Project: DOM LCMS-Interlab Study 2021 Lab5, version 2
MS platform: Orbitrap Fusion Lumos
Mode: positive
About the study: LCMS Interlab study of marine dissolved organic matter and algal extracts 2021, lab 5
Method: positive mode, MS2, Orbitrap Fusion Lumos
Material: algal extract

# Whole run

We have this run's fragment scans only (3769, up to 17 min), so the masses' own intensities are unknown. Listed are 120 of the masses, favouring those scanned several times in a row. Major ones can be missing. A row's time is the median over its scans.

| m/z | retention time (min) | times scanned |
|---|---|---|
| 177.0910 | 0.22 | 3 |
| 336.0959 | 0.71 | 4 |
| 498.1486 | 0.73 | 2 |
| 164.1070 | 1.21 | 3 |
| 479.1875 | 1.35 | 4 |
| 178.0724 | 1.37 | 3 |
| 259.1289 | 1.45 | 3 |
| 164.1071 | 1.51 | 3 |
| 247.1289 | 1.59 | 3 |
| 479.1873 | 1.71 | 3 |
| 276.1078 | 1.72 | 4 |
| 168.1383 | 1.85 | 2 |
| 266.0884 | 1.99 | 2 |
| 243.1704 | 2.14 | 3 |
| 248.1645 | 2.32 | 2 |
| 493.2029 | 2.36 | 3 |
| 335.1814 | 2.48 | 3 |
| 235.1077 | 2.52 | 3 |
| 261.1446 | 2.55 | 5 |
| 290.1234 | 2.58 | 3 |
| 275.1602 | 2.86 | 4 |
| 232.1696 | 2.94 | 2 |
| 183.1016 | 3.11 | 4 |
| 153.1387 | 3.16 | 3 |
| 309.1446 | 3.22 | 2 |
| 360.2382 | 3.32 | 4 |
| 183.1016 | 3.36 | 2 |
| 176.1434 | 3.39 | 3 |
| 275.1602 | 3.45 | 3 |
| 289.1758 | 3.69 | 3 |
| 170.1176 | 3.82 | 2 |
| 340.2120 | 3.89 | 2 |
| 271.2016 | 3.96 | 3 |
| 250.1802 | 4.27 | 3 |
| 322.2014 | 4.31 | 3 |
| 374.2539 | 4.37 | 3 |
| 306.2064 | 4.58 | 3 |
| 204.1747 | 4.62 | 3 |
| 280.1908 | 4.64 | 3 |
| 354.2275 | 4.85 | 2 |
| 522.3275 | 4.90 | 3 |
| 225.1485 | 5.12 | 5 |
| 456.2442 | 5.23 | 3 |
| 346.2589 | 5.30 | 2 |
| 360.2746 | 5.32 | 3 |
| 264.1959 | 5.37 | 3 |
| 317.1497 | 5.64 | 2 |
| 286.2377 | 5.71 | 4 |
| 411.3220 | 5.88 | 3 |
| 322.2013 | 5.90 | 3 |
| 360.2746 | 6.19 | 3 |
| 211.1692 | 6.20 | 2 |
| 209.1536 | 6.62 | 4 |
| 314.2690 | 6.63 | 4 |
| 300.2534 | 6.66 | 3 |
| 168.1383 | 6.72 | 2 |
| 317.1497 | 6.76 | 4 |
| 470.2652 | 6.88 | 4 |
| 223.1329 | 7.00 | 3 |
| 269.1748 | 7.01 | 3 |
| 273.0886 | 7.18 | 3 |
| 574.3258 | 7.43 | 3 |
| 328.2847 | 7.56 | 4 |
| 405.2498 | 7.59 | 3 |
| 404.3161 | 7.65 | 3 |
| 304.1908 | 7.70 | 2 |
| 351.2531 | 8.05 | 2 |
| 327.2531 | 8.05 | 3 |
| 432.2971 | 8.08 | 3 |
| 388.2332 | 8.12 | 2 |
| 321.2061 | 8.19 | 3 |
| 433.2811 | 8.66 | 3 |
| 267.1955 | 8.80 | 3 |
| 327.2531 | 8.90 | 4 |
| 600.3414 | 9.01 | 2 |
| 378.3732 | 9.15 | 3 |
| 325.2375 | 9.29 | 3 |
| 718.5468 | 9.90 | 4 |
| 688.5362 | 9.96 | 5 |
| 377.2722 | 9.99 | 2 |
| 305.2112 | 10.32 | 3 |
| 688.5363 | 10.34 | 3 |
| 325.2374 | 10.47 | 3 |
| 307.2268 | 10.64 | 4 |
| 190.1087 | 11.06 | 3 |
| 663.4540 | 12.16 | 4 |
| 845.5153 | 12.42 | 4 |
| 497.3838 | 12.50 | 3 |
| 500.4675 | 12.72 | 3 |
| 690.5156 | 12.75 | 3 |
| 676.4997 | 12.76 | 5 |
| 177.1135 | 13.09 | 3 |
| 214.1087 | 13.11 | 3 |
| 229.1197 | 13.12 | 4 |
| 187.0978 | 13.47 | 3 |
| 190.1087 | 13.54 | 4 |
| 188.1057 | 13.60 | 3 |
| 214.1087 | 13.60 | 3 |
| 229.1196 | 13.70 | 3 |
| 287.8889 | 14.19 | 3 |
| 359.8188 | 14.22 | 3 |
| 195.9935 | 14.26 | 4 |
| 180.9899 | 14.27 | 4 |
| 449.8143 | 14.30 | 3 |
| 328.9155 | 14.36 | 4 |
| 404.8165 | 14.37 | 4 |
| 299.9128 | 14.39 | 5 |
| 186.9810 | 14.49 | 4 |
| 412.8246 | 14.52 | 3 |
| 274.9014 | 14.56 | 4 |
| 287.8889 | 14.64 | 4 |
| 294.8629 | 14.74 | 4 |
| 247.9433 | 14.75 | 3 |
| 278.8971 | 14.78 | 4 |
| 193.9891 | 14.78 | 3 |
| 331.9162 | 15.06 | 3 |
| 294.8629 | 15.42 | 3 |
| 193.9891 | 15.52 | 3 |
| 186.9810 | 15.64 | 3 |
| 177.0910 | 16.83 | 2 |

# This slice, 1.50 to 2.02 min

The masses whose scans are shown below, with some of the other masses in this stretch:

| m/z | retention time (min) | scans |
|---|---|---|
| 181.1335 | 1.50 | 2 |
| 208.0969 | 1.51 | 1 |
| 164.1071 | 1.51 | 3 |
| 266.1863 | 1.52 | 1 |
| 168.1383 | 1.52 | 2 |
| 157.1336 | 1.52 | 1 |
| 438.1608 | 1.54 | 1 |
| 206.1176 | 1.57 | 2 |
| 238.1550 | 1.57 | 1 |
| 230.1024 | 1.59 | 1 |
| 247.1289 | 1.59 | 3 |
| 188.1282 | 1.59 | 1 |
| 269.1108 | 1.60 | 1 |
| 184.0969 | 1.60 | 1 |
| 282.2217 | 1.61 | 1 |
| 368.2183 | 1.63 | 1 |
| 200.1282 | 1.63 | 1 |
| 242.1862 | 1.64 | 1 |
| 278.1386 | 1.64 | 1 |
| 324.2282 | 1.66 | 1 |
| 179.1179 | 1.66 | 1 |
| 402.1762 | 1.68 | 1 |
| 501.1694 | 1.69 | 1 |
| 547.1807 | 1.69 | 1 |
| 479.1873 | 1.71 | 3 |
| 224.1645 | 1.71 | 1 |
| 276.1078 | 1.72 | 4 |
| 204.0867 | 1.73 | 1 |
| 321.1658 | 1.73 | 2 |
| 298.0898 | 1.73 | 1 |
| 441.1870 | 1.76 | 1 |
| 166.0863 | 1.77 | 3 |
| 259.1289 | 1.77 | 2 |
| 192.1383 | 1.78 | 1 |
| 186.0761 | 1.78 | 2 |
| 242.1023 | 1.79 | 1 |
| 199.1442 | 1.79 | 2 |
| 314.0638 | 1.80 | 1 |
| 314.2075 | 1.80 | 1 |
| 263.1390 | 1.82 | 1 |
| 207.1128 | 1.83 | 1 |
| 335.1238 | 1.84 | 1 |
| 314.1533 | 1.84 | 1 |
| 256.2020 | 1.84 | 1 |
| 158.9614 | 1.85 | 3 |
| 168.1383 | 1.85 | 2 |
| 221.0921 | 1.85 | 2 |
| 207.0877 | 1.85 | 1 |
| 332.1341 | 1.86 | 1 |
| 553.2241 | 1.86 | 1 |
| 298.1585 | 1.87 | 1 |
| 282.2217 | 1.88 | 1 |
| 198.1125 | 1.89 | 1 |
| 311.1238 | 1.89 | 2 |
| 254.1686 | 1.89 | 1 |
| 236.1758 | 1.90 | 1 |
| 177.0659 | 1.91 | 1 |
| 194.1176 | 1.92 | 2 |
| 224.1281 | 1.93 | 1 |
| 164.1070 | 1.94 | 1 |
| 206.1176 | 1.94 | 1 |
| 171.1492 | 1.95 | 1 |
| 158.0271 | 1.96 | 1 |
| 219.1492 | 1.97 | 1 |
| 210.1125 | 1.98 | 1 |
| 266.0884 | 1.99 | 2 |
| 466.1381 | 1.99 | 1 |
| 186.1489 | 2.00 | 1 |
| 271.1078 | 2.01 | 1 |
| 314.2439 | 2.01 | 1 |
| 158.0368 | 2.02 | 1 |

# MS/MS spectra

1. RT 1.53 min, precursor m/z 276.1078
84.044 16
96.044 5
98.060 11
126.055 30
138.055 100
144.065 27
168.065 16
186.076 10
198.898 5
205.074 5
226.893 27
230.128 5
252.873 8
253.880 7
[M+H-H2O]+ of C11H19NO8, probably N-Acetylmuramic Acid, CC(=O)NC1C(O)OC(CO)C(O)C1OC(C)C(=O)O. (p = 0.74). Likely class: Organooxygen compounds.
Peak formulas, by exact mass: 84.044 C4H6NO+ loss of C7H12O6; 96.044 C5H6NO+ loss of C6H12O6; 98.060 C5H8NO+ loss of C6H10O6; 126.055 C6H8NO2+ loss of C5H10O5; 138.055 C7H8NO2+ loss of C4H10O5; 144.065 C6H10NO3+ loss of C5H8O4; 168.065 C8H10NO3+ loss of C3H8O4; 186.076 C8H12NO4+ loss of C3H6O3
Chance of each structure: N-Acetylmuramic Acid, CC(=O)NC1C(O)OC(CO)C(O)C1OC(C)C(=O)O as [M+H-H2O]+: 74%; CC(O)=NC1C2OCC(O2)C(O)C1OC(C)C(=O)O as [M+H]+: 13%; something else: 13%

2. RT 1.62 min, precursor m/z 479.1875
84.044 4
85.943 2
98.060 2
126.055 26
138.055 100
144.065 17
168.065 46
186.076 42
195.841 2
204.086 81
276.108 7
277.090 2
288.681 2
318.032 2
Likely (NAG)(NAM)-None, CC(=O)NC1C(OC2C(CO)OC(O)C(NC(C)=O)C2OC(C)C(=O)O)OC(CO)C(O)C1O or a close isomer (C19H32N2O13, [M+H-H2O]+). (p = 0.82). Likely class: Organooxygen compounds.
Peak formulas, by exact mass: 126.055 C6H8NO2+; 138.055 C7H8NO2+; 144.065 C6H10NO3+; 168.065 C8H10NO3+; 186.076 C8H12NO4+; 204.086 C8H14NO5+; 276.108 C11H18NO7+
Chance of each structure: (NAG)(NAM)-None, CC(=O)NC1C(OC2C(CO)OC(O)C(NC(C)=O)C2OC(C)C(=O)O)OC(CO)C(O)C1O as [M+H-H2O]+: 48%; (NAG)(anNAM)-None, CC(=O)NC1C(OC2C3COC(O3)C(NC(C)=O)C2OC(C)C(=O)O)OC(CO)C(O)C1O as [M+H]+: 7%; beta-MurNAc-(1->4)-GlcpNAc, CC(=O)NC1C(O)OC(CO)C(OC2OC(CO)C(O)C(OC(C)C(=O)O)C2NC(C)=O)C1O as [M+H-H2O]+: 7%; CC(=O)NC1C(OC(=O)C(C)OC2C(O)C(CO)OC(O)C2NC(C)=O)OC(CO)C(O)C1O as [M+H-H2O]+: 3%; something else: 35%

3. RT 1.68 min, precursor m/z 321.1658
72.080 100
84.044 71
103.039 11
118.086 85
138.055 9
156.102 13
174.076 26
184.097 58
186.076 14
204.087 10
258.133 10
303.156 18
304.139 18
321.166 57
Ion formula C13H25N2O7+; adduct and structure open. (p = 0.99). Likely class: Carboxylic acids and derivatives.
Peak formulas, by exact mass: 72.080 C4H10N+; 84.044 C4H6NO+; 103.039 C4H7O3+; 118.086 C5H12NO2+; 138.055 C7H8NO2+; 156.102 C8H14NO2+ loss of C5H11NO5; 174.076 C7H12NO4+ loss of C6H13NO3; 184.097 C9H14NO3+ loss of C4H11NO4; 186.076 C8H12NO4+ loss of C5H13NO3; 204.087 C8H14NO5+ loss of C5H11NO2; 258.133 C12H20NO5+ loss of CH5NO2; 304.139 C13H22NO7+ loss of NH3; 321.166 C13H25N2O7+ precursor

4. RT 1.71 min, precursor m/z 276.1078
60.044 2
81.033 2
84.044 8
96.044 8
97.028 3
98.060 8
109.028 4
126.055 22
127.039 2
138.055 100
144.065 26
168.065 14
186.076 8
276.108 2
Ion formula C11H18NO7+; adduct and structure open. (p = 1.00). Likely class: Organooxygen compounds.
Peak formulas, by exact mass: 84.044 C4H6NO+ loss of C7H12O6; 96.044 C5H6NO+ loss of C6H12O6; 98.060 C5H8NO+ loss of C6H10O6; 126.055 C6H8NO2+ loss of C5H10O5; 138.055 C7H8NO2+ loss of C4H10O5; 144.065 C6H10NO3+ loss of C5H8O4; 168.065 C8H10NO3+ loss of C3H8O4; 186.076 C8H12NO4+ loss of C3H6O3; 276.108 C11H18NO7+ precursor

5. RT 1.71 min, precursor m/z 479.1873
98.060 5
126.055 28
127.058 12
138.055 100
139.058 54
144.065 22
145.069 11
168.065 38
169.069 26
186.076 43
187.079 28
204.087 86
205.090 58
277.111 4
Likely (NAG)(NAM)-None, CC(=O)NC1C(OC2C(CO)OC(O)C(NC(C)=O)C2OC(C)C(=O)O)OC(CO)C(O)C1O or a close isomer (C19H32N2O13, [M+H-H2O]+). (p = 0.76). Likely class: Organooxygen compounds.
Peak formulas, by exact mass: 98.060 C5H8NO+; 126.055 C6H8NO2+; 138.055 C7H8NO2+; 144.065 C6H10NO3+; 168.065 C8H10NO3+; 186.076 C8H12NO4+; 204.087 C8H14NO5+
Chance of each structure: (NAG)(NAM)-None, CC(=O)NC1C(OC2C(CO)OC(O)C(NC(C)=O)C2OC(C)C(=O)O)OC(CO)C(O)C1O as [M+H-H2O]+: 14%; (NAG)(anNAM)-None, CC(=O)NC1C(OC2C3COC(O3)C(NC(C)=O)C2OC(C)C(=O)O)OC(CO)C(O)C1O as [M+H]+: 4%; something else: 82%

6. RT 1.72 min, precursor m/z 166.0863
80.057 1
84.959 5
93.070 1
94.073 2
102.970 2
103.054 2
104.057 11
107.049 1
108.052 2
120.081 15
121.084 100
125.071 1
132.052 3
Ion formula C9H12NO2+; adduct and structure open. Some main peaks are unassigned, so the spectrum may be mixed.

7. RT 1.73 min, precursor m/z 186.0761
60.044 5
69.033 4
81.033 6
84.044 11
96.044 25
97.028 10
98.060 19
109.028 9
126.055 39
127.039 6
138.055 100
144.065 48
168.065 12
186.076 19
Ion formula C8H12NO4+; adduct and structure open. (p = 1.00). Likely class: Organooxygen compounds.
Peak formulas, by exact mass: 60.044 C2H6NO+ loss of C6H6O3; 69.033 C4H5O+ loss of C4H7NO3; 81.033 C5H5O+ loss of C3H7NO3; 84.044 C4H6NO+ loss of C4H6O3; 96.044 C5H6NO+ loss of C3H6O3; 97.028 C5H5O2+ loss of C3H7NO2; 98.060 C5H8NO+ loss of C3H4O3; 109.028 C6H5O2+ loss of C2H7NO2; 126.055 C6H8NO2+ loss of C2H4O2; 127.039 C6H7O3+ loss of C2H5NO; 138.055 C7H8NO2+ loss of CH4O2; 144.065 C6H10NO3+ loss of C2H2O; 168.065 C8H10NO3+ loss of H2O; 186.076 C8H12NO4+ precursor

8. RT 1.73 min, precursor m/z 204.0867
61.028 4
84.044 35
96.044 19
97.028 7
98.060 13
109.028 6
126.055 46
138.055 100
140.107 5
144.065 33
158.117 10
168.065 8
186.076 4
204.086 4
Ion formula C8H14NO5+; adduct and structure open. (p = 1.00). Likely class: Organooxygen compounds. Possibly formed in the source.
Peak formulas, by exact mass: 61.028 C2H5O2+ loss of C6H9NO3; 84.044 C4H6NO+ loss of C4H8O4; 96.044 C5H6NO+ loss of C3H8O4; 97.028 C5H5O2+ loss of C3H9NO3; 98.060 C5H8NO+ loss of C3H6O4; 109.028 C6H5O2+; 126.055 C6H8NO2+ loss of C2H6O3; 138.055 C7H8NO2+; 144.065 C6H10NO3+ loss of C2H4O2; 168.065 C8H10NO3+ loss of 2 H2O; 204.086 C8H14NO5+ precursor

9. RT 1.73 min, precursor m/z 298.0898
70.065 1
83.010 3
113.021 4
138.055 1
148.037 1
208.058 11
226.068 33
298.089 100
Level 3: related to the [M+Na]+ ion of N-Acetylmuramic Acid, CC(O)=NC1C(O)OC(CO)C(O)C1OC(C)C(=O)O, with -H2O (-18.0106 Da). (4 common, 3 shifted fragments) That gives C11H17NNaO7+. The scaffold is a hypothesis.
Peak formulas, by exact mass: 70.065 C4H8N+; 83.010 C2H4NaO2+; 113.021 C3H6NaO3+ loss of C8H11NO4; 138.055 C7H8NO2+ loss of C4H9NaO5; 148.037 C6H7NNaO2+ loss of C5H10O5; 208.058 C8H11NNaO4+ loss of C3H6O3; 226.068 C8H13NNaO5+ loss of C3H4O2; 298.089 C11H17NNaO7+ precursor

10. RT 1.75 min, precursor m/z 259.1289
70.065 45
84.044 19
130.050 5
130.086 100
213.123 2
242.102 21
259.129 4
Ion C11H19N2O5+, likely [M+H]+ of C11H18N2O5; structure open. (p = 1.00). Likely class: Carboxylic acids and derivatives.
Peak formulas, by exact mass: 70.065 C4H8N+ loss of C7H11NO5; 84.044 C4H6NO+ loss of C7H13NO4; 130.050 C5H8NO3+ loss of C6H11NO2; 130.086 C6H12NO2+ loss of C5H7NO3; 242.102 C11H16NO5+ loss of NH3; 259.129 C11H19N2O5+ precursor
Chance of each structure for C11H18N2O5 [M+H]+: COC(=O)C1CCCN1C(=O)CCC(N)C(=O)O (in silico): 14%; something else: 86%

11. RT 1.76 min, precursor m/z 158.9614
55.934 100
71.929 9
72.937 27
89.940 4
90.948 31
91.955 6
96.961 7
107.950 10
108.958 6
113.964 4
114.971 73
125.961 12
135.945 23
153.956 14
Reads as salt cluster ion. (p = 0.80)

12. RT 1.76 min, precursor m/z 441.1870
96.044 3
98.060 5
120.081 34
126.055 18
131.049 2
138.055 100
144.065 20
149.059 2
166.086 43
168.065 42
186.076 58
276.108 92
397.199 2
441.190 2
Ion C20H29N2O9+, likely [M+H]+ of C20H28N2O9; structure open. (p = 1.00).
Peak formulas, by exact mass: 98.060 C5H8NO+; 120.081 C8H10N+; 126.055 C6H8NO2+; 138.055 C7H8NO2+; 144.065 C6H10NO3+; 166.086 C9H12NO2+; 168.065 C8H10NO3+; 186.076 C8H12NO4+; 276.108 C11H18NO7+ loss of C9H11NO2; 441.190 C20H29N2O9+ precursor

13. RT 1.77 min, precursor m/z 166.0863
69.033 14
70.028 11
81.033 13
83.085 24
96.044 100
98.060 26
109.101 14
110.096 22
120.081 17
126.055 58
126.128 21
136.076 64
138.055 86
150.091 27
Ion formula C9H12NO2+; adduct and structure open. (p = 0.99).
Peak formulas, by exact mass: 69.033 C4H5O+ loss of C5H7NO; 70.028 C3H4NO+ loss of C6H8O; 81.033 C5H5O+ loss of C4H7NO; 83.085 C6H11+ loss of C3HNO2; 96.044 C5H6NO+ loss of C4H6O; 98.060 C5H8NO+ loss of C4H4O; 110.096 C7H12N+ loss of C2O2; 120.081 C8H10N+ loss of CH2O2; 126.055 C6H8NO2+ loss of C3H4; 136.076 C8H10NO+ loss of CH2O; 138.055 C7H8NO2+ loss of C2H4

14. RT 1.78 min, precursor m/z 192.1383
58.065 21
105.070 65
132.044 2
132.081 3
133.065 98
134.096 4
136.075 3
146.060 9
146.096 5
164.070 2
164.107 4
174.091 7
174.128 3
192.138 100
Ion formula C12H18NO+; adduct and structure open. (p = 1.00).
Peak formulas, by exact mass: 58.065 C3H8N+ loss of C9H10O; 105.070 C8H9+ loss of C4H9NO; 133.065 C9H9O+ loss of C3H9N; 146.096 C10H12N+ loss of C2H6O; 192.138 C12H18NO+ precursor
Chance of each structure for C12H18NO [M]+: (4-acetylphenyl)methyl-trimethylazanium, CC(=O)c1ccc(C[N+](C)(C)C)cc1: 45%; something else: 55%

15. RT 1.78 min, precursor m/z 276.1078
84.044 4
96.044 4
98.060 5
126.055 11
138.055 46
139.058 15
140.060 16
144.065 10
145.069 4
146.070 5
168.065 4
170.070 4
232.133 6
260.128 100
Ion formula C11H18NO7+; adduct and structure open. Some main peaks are unassigned, so the spectrum may be mixed.

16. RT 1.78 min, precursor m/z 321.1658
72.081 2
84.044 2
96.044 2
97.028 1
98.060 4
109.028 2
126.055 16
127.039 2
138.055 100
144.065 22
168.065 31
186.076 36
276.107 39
Ion formula C13H25N2O7+; adduct and structure open. (p = 1.00). Likely class: Organooxygen compounds.
Peak formulas, by exact mass: 98.060 C5H8NO+; 126.055 C6H8NO2+ loss of C7H17NO5; 138.055 C7H8NO2+; 144.065 C6H10NO3+ loss of C7H15NO4; 168.065 C8H10NO3+; 186.076 C8H12NO4+ loss of C5H13NO3; 276.107 C11H18NO7+ loss of C2H7N

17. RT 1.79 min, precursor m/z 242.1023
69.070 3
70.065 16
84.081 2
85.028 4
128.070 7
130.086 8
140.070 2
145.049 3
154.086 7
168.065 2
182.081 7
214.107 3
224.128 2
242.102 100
Comes out with scan 10, and together they fit one molecule, C11H18N2O5, as [M+H]+ there and [M+H-NH3]+ here. So this ion is probably C11H16NO5+.
Peak formulas, by exact mass: 69.070 C5H9+ loss of C6H7NO5; 70.065 C4H8N+ loss of C7H8O5; 84.081 C5H10N+ loss of C6H6O5; 85.028 C4H5O2+ loss of C7H11NO3; 128.070 C6H10NO2+ loss of C5H6O3; 130.086 C6H12NO2+ loss of C5H4O3; 140.070 C7H10NO2+ loss of C4H6O3; 145.049 C6H9O4+ loss of C5H7NO; 154.086 C8H12NO2+ loss of C3H4O3; 168.065 C8H10NO3+ loss of C3H6O2; 182.081 C9H12NO3+ loss of C2H4O2; 214.107 C10H16NO4+ loss of CO; 242.102 C11H16NO5+ precursor

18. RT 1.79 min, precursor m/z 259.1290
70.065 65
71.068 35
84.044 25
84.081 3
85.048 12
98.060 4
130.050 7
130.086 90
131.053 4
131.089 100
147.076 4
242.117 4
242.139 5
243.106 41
Ion C11H19N2O5+, likely [M+H]+ of C11H18N2O5; structure open. Some main peaks are unassigned, so the spectrum may be mixed.

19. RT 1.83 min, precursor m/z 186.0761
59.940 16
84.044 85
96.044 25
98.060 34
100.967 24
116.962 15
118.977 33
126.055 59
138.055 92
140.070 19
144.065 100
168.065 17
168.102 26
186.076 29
Ion formula C8H12NO4+; adduct and structure open. (p = 1.00).
Peak formulas, by exact mass: 84.044 C4H6NO+ loss of C4H6O3; 96.044 C5H6NO+ loss of C3H6O3; 98.060 C5H8NO+ loss of C3H4O3; 126.055 C6H8NO2+ loss of C2H4O2; 138.055 C7H8NO2+ loss of CH4O2; 140.070 C7H10NO2+ loss of CH2O2; 144.065 C6H10NO3+ loss of C2H2O; 168.065 C8H10NO3+ loss of H2O; 186.076 C8H12NO4+ precursor

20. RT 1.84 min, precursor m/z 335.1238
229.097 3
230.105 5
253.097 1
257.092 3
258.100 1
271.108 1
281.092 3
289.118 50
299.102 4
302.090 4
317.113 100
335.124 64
Ion C16H19N2O6+, likely [M+H]+ of C16H18N2O6; structure open. (p = 0.96).
Peak formulas, by exact mass: 289.118 C15H17N2O4+ loss of CH2O2; 317.113 C16H17N2O5+ loss of H2O; 335.124 C16H19N2O6+ precursor

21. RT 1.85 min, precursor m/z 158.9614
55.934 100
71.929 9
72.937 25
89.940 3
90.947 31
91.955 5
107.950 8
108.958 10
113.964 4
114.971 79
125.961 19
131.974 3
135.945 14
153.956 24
Reads as salt cluster ion. (p = 0.80)

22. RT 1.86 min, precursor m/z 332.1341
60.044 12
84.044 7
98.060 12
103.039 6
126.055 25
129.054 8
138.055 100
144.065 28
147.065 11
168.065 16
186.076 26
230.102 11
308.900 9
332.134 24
Ion formula C14H22NO8+; adduct and structure open. (p = 1.00).
Peak formulas, by exact mass: 60.044 C2H6NO+; 84.044 C4H6NO+; 98.060 C5H8NO+; 103.039 C4H7O3+; 126.055 C6H8NO2+; 129.054 C6H9O3+; 138.055 C7H8NO2+ loss of C7H14O6; 144.065 C6H10NO3+ loss of C8H12O5; 147.065 C6H11O4+ loss of C8H11NO4; 168.065 C8H10NO3+ loss of C6H12O5; 186.076 C8H12NO4+ loss of C6H10O4; 230.102 C10H16NO5+ loss of C4H6O3; 332.134 C14H22NO8+ precursor

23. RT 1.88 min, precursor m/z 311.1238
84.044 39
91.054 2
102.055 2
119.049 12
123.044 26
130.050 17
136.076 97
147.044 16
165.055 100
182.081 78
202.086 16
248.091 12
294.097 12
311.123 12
[M+H]+, C14H18N2O6, NC(CCC(O)=NC(Cc1ccc(O)cc1)C(=O)O)C(=O)O, Glutamyltyrosine [level 2] No standard was run, so an isomer is possible. Belongs to Organic acids and derivatives / Carboxylic acids and derivatives.
Peak formulas, by exact mass: 84.044 C4H6NO+; 102.055 C4H8NO2+ (*CCC(N)C(=O)O); 119.049 C8H7O+ loss of C6H12N2O5; 123.044 C7H7O2+ loss of C7H12N2O4; 130.050 C5H8NO3+ loss of C9H11NO3; 136.076 C8H10NO+ tyrosine immonium; 147.044 C9H7O2+ loss of C5H12N2O4; 165.055 C9H9O3+ (*C(Cc1ccc(O)cc1)C(=O)O); 182.081 C9H12NO3+ loss of C5H7NO3; 202.086 C12H12NO2+ loss of C2H7NO4; 248.091 C13H14NO4+ loss of CH5NO2; 294.097 C14H16NO6+ loss of NH3; 311.123 C14H19N2O6+ precursor

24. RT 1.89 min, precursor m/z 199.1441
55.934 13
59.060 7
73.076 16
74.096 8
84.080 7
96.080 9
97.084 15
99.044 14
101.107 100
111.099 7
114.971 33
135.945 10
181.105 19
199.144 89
Best ion formula, uncertain: C10H19N2O2+. (p = 0.77).
Peak formulas, by exact mass: 59.060 C2H7N2+ loss of C8H12O2; 73.076 C3H9N2+ loss of C7H10O2; 74.096 C4H12N+ loss of C6H7NO2; 84.080 C5H10N+ loss of C5H9NO2; 96.080 C6H10N+ loss of C4H9NO2; 99.044 C5H7O2+ loss of C5H12N2; 101.107 C5H13N2+ loss of C5H6O2; 199.144 C10H19N2O2+ precursor

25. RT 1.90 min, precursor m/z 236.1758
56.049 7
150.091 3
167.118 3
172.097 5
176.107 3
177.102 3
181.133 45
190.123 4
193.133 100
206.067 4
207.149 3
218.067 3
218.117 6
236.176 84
Ion C13H22N3O+, likely [M+H]+ of C13H21N3O; structure open. (p = 0.91).
Peak formulas, by exact mass: 56.049 C3H6N+ loss of C10H16N2O; 181.133 C10H17N2O+ loss of C3H5N; 190.123 C12H16NO+ loss of CH6N2; 193.133 C11H17N2O+ loss of C2H5N; 236.176 C13H22N3O+ precursor

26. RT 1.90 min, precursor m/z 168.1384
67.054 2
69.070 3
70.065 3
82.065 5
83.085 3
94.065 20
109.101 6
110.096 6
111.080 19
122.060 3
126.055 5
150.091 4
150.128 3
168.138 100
Ion formula C10H18NO+; adduct and structure open. (p = 1.00).
Peak formulas, by exact mass: 67.054 C5H7+ loss of C5H11NO; 69.070 C5H9+ loss of C5H9NO; 70.065 C4H8N+ loss of C6H10O; 82.065 C5H8N+ loss of C5H10O; 83.085 C6H11+ loss of C4H7NO; 94.065 C6H8N+ loss of C4H10O; 109.101 C8H13+ loss of C2H5NO; 110.096 C7H12N+ loss of C3H6O; 111.080 C7H11O+ loss of C3H7N; 150.128 C10H16N+ loss of H2O; 168.138 C10H18NO+ precursor

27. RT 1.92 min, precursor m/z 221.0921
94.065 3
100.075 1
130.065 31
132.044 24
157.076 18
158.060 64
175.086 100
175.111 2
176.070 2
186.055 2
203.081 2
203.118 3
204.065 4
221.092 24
Tentatively Oxindolylalanine, NC(CC1C(=O)Nc2ccccc21)C(=O)O (C11H12N2O3, [M+H]+). (p = 0.64). Likely class: Indoles and derivatives.
Peak formulas, by exact mass: 130.065 C9H8N+ loss of C2H5NO3; 132.044 C8H6NO+ loss of C3H7NO2; 157.076 C10H9N2+ loss of CH2O2 + H2O; 158.060 C10H8NO+ loss of CH5NO2; 175.086 C10H11N2O+ loss of CH2O2; 221.092 C11H13N2O3+ precursor
Chance of each structure for C11H12N2O3 [M+H]+: Oxindolylalanine, NC(CC1C(=O)Nc2ccccc21)C(=O)O: 64%; O=C(O)C1CC2c3ccccc3NOC2N1: 4%; 2-(3-amino-2-oxo-3,4-dihydro-1H-quinolin-4-yl)acetic acid, NC1C(=O)Nc2ccccc2C1CC(=O)O: 4%; O=C(O)C1CC2(O)c3ccccc3NC2N1: 3%; something else: 25%

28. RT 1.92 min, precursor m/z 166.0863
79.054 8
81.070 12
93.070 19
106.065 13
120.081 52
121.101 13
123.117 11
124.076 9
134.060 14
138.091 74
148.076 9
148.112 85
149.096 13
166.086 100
Ion formula C9H12NO2+; adduct and structure open. (p = 0.98).
Peak formulas, by exact mass: 79.054 C6H7+ loss of C3H5NO2; 81.070 C6H9+ loss of C3H3NO2; 93.070 C7H9+ loss of C2H3NO2; 106.065 C7H8N+ loss of C2H4O2; 120.081 C8H10N+ loss of CH2O2; 124.076 C7H10NO+ loss of C2H2O; 134.060 C8H8NO+ loss of CH4O; 138.091 C8H12NO+ loss of CO; 148.076 C9H10NO+ loss of H2O; 166.086 C9H12NO2+ precursor

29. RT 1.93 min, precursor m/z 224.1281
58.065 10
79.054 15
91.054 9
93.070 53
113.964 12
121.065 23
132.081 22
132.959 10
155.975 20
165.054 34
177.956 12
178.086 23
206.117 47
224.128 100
Ion formula C12H18NO3+; adduct and structure open. (p = 0.99).
Peak formulas, by exact mass: 58.065 C3H8N+ loss of C9H10O3; 79.054 C6H7+ loss of C6H11NO3; 91.054 C7H7+ loss of C5H11NO3; 93.070 C7H9+ loss of C5H9NO3; 121.065 C8H9O+ loss of C4H9NO2; 132.081 C9H10N+ loss of C3H8O3; 165.054 C9H9O3+ loss of C3H9N; 178.086 C10H12NO2+ loss of C2H6O; 206.117 C12H16NO2+ loss of H2O; 224.128 C12H18NO3+ precursor

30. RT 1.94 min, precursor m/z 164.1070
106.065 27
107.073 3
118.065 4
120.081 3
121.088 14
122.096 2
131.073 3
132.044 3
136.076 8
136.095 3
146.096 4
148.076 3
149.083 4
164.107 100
Ion formula C10H14NO+; adduct and structure open. (p = 0.99).
Peak formulas, by exact mass: 106.065 C7H8N+ loss of C3H6O; 107.073 C7H9N+•; 118.065 C8H8N+ loss of C2H6O; 120.081 C8H10N+ loss of C2H4O; 121.088 C8H11N+•; 122.096 C8H12N+ loss of C2H2O; 131.073 C9H9N+•; 136.076 C8H10NO+ loss of C2H4; 146.096 C10H12N+ loss of H2O; 148.076 C9H10NO+ loss of CH4; 149.083 C9H11NO+•; 164.107 C10H14NO+ precursor

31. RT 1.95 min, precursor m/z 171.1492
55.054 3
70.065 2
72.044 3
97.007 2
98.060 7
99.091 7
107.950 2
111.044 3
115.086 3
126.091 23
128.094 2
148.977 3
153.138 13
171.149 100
Ion C9H19N2O+, likely [M+H]+ of C9H18N2O; structure open. (p = 0.84).
Peak formulas, by exact mass: 55.054 C4H7+ loss of C5H12N2O; 70.065 C4H8N+ loss of C5H11NO; 72.044 C3H6NO+ loss of C6H13N; 98.060 C5H8NO+ loss of C4H11N; 99.091 C5H11N2+ loss of C4H8O; 115.086 C5H11N2O+ loss of C4H8; 126.091 C7H12NO+ loss of C2H7N; 153.138 C9H17N2+ loss of H2O; 171.149 C9H19N2O+ precursor

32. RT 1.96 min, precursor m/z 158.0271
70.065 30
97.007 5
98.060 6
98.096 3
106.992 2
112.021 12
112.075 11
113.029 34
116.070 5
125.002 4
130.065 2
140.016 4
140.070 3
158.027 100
Ion C6H8NO2S+, likely [M+H]+ of C6H7NO2S; structure open. (p = 0.94).
Peak formulas, by exact mass: 70.065 C4H8N+ loss of C2O2S; 98.060 C5H8NO+ loss of COS; 112.021 C5H6NS+ loss of CH2O2; 140.016 C6H6NOS+ loss of H2O; 158.027 C6H8NO2S+ precursor
Chance of each structure for C6H7NO2S [M+H]+: Cc1ncsc1CC(=O)O: 41%; something else: 59%

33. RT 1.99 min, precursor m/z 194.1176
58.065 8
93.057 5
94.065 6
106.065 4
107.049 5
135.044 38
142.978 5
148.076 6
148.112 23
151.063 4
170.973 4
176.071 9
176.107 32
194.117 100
Ion formula C11H16NO2+; adduct and structure open. This scan alone may not settle the call. (p = 0.97).
Peak formulas, by exact mass: 58.065 C3H8N+ loss of C8H8O2; 93.057 C6H7N+•; 94.065 C6H8N+ loss of C5H8O2; 106.065 C7H8N+ loss of C4H8O2; 107.049 C7H7O+ loss of C4H9NO; 135.044 C8H7O2+ loss of C3H9N; 148.076 C9H10NO+ loss of C2H6O; 148.112 C10H14N+ loss of CH2O2; 176.107 C11H14NO+ loss of H2O; 194.117 C11H16NO2+ precursor

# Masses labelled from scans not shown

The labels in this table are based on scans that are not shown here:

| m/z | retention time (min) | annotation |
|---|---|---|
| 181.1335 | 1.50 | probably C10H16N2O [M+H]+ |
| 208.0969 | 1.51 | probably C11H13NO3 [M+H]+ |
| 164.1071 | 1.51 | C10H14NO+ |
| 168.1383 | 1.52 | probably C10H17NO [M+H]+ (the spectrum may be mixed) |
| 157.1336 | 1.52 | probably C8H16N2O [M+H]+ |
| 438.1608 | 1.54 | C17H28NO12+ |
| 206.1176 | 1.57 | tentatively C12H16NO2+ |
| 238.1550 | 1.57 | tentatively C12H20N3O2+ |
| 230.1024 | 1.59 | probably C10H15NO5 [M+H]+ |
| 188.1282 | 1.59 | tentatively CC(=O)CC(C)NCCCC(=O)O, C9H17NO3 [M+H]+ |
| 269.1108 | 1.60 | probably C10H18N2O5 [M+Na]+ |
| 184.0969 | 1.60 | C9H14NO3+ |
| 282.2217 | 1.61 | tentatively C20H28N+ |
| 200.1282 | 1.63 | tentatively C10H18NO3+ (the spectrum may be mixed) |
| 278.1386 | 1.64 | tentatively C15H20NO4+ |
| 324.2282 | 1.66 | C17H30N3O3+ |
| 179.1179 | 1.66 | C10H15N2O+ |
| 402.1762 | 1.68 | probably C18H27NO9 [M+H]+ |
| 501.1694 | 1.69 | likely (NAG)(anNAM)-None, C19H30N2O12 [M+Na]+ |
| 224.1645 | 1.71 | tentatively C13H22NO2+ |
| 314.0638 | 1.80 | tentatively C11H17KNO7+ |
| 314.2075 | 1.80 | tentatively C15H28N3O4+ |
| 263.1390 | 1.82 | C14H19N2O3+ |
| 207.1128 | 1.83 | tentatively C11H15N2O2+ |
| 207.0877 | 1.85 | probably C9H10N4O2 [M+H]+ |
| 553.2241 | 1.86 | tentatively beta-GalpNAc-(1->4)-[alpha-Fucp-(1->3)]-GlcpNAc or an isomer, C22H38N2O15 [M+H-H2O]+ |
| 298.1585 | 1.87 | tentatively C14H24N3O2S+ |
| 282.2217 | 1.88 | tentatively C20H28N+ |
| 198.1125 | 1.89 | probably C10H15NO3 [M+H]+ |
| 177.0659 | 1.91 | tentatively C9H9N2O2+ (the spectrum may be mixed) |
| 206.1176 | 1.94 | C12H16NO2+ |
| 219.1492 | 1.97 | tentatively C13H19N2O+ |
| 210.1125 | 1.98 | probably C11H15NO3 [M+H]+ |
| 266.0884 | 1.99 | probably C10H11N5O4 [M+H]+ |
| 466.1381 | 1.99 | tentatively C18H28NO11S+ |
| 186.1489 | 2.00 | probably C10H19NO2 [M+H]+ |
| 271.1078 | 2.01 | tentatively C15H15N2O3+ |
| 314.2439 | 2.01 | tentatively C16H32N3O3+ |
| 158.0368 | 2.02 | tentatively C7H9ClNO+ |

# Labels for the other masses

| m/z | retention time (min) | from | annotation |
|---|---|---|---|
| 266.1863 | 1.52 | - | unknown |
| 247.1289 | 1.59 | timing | probably [M+NH4]+ of the molecule that gives 230.1024 (C10H15NO5) |
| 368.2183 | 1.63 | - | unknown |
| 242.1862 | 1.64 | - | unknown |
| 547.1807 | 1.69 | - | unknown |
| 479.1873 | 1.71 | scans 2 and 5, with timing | likely (NAG)(NAM)-None or an isomer, C19H32N2O13 [M+H-H2O]+, though it may just be [M+H]+ of the molecule that gives 501.1694 (likely (NAG)(anNAM)-None) |
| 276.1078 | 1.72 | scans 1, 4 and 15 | likely N-Acetylmuramic Acid, C11H19NO8 [M+H-H2O]+ |
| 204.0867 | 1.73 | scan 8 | C8H14NO5+ |
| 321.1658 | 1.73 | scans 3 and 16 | C13H25N2O7+ |
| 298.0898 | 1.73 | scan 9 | C11H17NNaO7+ |
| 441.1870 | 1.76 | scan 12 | probably C20H28N2O9 [M+H]+ |
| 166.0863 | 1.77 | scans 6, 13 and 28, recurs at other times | probably C9H12NO2+ (the spectrum may be mixed) (perhaps background, or a peak's tail) |
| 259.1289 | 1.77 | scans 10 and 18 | probably C11H18N2O5 [M+H]+ |
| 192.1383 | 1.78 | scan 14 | C12H18NO+ |
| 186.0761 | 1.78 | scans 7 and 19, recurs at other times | C8H12NO4+ (perhaps background, or a peak's tail) |
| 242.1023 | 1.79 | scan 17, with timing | probably [M+H-NH3]+ of the molecule that gives 259.1289 (C11H18N2O5) |
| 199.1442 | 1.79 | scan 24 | tentatively C10H19N2O2+ |
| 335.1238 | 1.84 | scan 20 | probably C16H18N2O6 [M+H]+ |
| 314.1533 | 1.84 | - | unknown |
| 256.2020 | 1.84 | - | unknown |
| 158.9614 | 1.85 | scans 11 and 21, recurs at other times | probably a salt cluster ion (perhaps background, or a peak's tail) |
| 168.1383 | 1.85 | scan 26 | C10H18NO+ |
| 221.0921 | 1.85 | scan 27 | tentatively Oxindolylalanine, C11H12N2O3 [M+H]+ |
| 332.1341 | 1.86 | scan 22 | C14H22NO8+ |
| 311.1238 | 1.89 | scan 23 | putatively Glutamyltyrosine, C14H18N2O6 [M+H]+ |
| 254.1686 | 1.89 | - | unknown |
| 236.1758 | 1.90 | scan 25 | probably C13H21N3O [M+H]+ |
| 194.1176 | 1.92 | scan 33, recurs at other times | probably C11H16NO2+ (perhaps background, or a peak's tail) |
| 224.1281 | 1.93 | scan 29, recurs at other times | C12H18NO3+ (perhaps background, or a peak's tail) |
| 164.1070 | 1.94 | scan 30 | C10H14NO+ |
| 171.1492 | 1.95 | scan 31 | probably C9H18N2O [M+H]+ |
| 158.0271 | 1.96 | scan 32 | probably C6H7NO2S [M+H]+ |

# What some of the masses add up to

- At 1.59 min, 2 masses probably come from one molecule, C10H15NO5: 230.1024 [M+H]+ and 247.1289 [M+NH4]+.
- At 1.77 min, 2 masses probably come from one molecule, C11H18N2O5: 259.1289 [M+H]+ and 242.1023 [M+H-NH3]+.